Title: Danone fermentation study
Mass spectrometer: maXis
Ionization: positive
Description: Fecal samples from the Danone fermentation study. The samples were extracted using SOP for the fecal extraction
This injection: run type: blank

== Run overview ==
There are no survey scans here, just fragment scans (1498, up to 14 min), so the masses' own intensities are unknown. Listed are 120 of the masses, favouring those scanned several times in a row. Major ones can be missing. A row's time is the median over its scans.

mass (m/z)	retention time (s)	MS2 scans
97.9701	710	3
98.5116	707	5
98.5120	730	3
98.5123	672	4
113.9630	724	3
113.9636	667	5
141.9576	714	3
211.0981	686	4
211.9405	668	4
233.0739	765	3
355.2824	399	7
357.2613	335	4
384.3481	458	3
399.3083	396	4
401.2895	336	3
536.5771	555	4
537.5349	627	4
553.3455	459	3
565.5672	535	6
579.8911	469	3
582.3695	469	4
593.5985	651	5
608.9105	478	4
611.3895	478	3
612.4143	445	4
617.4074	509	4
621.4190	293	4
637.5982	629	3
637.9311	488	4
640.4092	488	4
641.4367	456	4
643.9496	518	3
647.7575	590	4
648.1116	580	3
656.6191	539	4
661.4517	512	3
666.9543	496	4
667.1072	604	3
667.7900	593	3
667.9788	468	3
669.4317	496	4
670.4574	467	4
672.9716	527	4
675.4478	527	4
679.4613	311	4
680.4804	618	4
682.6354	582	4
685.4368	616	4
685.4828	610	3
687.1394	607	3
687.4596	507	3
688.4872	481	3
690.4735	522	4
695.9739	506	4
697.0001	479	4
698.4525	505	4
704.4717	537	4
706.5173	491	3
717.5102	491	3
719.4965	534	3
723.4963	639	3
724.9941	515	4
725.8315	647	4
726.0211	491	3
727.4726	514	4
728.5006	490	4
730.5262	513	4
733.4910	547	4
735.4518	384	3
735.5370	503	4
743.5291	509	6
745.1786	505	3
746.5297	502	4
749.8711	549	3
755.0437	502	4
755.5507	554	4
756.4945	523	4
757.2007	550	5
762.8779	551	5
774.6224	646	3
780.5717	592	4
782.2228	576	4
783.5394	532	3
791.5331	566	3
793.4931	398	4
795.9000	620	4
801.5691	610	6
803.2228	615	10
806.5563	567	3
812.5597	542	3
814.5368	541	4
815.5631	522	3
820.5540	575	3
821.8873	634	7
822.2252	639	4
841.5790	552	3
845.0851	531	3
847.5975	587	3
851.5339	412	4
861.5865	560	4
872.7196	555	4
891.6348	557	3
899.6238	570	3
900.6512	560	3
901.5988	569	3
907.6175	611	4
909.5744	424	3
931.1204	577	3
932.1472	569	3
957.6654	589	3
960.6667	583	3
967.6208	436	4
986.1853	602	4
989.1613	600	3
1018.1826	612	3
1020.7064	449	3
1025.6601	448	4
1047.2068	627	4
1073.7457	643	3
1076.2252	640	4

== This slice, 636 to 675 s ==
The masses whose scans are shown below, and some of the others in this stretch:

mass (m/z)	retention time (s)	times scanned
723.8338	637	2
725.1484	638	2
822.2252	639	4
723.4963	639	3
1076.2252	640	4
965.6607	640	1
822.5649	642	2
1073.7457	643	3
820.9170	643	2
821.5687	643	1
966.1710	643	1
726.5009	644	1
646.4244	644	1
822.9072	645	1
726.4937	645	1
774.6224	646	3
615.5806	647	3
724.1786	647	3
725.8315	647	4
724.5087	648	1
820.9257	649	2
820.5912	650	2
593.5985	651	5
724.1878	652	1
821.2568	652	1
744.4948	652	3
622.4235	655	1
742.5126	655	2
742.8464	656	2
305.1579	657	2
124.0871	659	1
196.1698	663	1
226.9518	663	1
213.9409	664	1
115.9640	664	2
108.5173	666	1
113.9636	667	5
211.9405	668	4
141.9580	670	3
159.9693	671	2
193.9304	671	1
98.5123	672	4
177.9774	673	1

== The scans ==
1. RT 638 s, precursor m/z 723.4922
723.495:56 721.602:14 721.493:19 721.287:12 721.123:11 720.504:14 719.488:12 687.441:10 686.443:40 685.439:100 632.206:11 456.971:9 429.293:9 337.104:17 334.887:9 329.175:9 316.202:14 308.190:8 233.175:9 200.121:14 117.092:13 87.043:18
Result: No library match. No confident formula. Small ions: 117.092 C6H13O2+, 87.043 C4H7O2+.

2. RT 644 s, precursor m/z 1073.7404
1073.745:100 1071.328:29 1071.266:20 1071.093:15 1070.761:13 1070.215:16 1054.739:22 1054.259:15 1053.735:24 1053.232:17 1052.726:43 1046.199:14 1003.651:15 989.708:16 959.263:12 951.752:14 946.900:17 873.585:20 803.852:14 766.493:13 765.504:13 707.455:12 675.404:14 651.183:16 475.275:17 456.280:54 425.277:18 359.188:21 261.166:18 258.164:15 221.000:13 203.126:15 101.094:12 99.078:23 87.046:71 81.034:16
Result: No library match. No confident formula. Mass differences fit HF to 1053.735. Small ions: 81.034 C5H5O+.

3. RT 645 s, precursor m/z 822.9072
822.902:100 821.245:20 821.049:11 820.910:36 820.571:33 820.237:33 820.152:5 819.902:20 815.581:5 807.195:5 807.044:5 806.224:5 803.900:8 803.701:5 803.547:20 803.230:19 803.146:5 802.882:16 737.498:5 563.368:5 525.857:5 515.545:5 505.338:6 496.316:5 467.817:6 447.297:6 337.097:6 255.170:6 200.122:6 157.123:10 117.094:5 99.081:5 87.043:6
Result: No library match. No confident formula. Small ions: 99.081 C6H11O+, 87.043 C4H7O2+.

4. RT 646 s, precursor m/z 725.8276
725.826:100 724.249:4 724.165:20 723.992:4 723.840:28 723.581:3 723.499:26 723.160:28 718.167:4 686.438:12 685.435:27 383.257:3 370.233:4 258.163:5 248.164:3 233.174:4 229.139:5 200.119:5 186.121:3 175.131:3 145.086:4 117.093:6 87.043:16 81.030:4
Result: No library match. No confident formula. Small ions: 145.086 C7H13O3+, 87.043 C4H7O2+.

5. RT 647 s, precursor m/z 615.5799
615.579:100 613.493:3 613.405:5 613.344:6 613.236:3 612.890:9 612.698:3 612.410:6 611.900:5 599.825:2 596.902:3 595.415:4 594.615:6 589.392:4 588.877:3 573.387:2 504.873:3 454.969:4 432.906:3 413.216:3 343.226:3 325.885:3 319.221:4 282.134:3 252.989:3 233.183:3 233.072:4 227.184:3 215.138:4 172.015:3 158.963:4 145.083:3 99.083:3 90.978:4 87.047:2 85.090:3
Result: Ion formula probably C38H76N2NaO2+. Another ion of the same compound would help confirm this.

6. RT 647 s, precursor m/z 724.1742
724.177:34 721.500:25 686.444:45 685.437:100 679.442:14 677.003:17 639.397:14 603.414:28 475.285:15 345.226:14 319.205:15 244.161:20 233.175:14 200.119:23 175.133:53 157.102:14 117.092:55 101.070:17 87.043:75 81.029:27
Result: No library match. No confident formula. Small ions: 157.102 C12H13+, 101.070 C4H9N2O+, 87.043 C4H7O2+.

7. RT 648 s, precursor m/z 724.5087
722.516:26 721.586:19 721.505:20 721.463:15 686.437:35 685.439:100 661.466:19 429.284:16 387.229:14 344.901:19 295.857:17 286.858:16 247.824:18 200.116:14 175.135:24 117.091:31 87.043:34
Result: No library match. No confident formula. Small ions: 117.091 C6H13O2+, 87.043 C4H7O2+.

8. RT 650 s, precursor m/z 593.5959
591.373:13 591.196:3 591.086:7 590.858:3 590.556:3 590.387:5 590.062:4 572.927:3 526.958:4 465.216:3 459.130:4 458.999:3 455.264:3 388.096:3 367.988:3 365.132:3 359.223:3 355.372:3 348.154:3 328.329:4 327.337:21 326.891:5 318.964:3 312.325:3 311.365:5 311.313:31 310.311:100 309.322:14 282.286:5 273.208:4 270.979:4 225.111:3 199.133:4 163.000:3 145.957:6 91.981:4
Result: [M+H]+ of C38H76N2O2; a weak lead is CCCCCCCCCCCCCCCCCC(=O)NCCNC(=O)CCCCCCCCCCCCCCCCC or something close to it. A better scan would help confirm this.
Peak assignments:
  310.311 = C20H40NO+
  327.337 = C20H43N2O+

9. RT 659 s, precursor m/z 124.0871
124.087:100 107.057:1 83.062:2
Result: Ion formula probably C6H10N3+. A better scan would help confirm this.

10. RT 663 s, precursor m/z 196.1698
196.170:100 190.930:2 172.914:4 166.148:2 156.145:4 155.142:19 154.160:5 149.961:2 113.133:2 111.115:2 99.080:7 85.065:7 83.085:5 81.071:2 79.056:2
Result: The ion is C12H22NO+. A better scan would help confirm this.

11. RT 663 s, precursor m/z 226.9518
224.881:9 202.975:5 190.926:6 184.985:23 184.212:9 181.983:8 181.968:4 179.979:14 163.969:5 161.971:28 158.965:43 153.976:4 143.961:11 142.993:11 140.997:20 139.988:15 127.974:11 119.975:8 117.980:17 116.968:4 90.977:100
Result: Reads as salt cluster ion.

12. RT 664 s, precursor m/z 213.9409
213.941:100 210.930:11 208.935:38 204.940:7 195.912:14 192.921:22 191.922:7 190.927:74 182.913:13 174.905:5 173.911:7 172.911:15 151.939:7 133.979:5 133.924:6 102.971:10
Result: Reads as inorganic or metal-containing ion.

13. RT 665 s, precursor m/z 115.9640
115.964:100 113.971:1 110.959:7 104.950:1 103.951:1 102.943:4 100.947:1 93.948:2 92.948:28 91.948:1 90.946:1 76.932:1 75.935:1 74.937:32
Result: Reads as inorganic or metal-containing ion.

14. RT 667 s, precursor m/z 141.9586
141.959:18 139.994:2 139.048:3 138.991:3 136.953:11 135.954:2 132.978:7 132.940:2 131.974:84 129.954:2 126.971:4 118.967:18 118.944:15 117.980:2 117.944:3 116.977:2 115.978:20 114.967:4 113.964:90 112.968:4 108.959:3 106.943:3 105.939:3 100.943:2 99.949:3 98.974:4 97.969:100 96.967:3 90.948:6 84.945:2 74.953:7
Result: Reads as inorganic or metal-containing ion.

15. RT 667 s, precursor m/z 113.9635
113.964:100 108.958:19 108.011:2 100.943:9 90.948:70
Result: Likely iron adduct ion: FeC2H4NO+.

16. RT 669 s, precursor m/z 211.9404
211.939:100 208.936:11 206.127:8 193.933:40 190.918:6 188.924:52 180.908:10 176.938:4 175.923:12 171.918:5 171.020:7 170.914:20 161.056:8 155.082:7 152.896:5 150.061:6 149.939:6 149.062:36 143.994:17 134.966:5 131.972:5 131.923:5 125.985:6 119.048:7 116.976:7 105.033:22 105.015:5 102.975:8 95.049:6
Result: Reads as inorganic or metal-containing ion.

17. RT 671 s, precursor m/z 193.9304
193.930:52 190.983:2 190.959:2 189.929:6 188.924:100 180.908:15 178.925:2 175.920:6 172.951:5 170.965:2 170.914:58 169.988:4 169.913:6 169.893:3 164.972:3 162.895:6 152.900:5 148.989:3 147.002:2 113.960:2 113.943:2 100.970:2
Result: Reads as inorganic or metal-containing ion.

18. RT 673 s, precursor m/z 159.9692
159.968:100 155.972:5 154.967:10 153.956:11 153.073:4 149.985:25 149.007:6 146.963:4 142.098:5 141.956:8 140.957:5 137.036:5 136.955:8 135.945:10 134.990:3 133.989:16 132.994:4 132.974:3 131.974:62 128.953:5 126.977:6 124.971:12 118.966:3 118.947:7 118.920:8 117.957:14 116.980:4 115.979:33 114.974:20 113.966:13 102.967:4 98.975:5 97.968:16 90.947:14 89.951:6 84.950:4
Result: Reads as inorganic or metal-containing ion.

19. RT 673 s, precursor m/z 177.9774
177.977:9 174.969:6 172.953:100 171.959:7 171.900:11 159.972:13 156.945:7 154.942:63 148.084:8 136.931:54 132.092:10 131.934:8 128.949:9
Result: Reads as inorganic or metal-containing ion.

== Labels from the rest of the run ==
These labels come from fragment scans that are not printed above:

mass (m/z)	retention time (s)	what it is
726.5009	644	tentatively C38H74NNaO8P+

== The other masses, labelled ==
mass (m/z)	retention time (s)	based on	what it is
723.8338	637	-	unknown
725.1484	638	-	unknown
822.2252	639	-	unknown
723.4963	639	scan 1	unknown
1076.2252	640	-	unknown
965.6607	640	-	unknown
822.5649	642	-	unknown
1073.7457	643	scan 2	unknown
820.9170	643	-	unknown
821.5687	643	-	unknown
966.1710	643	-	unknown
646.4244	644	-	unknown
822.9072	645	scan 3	unknown
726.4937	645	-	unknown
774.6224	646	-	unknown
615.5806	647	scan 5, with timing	probably [M+Na]+ of the molecule that gives 593.5985 (C38H76N2O2), usually a lab contaminant
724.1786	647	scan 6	unknown
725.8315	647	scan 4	unknown
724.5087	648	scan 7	unknown
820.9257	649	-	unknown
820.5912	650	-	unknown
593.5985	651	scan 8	tentatively CCCCCCCCCCCCCCCCCC(=O)NCCNC(=O)CCCCCCCCCCCCCCCCC or an isomer, C38H76N2O2 [M+H]+, usually a lab contaminant
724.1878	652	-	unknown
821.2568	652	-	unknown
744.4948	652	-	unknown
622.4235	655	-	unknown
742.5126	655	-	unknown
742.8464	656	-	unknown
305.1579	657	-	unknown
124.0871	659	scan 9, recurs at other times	tentatively C6H10N3+ (perhaps background, or a peak's tail)
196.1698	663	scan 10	probably C12H22NO+
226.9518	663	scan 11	probably a salt cluster ion
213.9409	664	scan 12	probably an inorganic or metal-containing ion
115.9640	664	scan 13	probably an inorganic or metal-containing ion
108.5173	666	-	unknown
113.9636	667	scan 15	probably an iron adduct ion
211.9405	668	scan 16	probably an inorganic or metal-containing ion
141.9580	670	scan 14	probably an inorganic or metal-containing ion
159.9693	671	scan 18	probably an inorganic or metal-containing ion
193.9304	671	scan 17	probably an inorganic or metal-containing ion
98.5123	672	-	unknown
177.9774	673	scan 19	probably an inorganic or metal-containing ion

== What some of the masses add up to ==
- At 651 s, 2 masses probably come from one molecule, tentatively CCCCCCCCCCCCCCCCCC(=O)NCCNC(=O)CCCCCCCCCCCCCCCCC or an isomer (C38H76N2O2), usually a lab contaminant: 593.5985 [M+H]+ and 615.5806 [M+Na]+.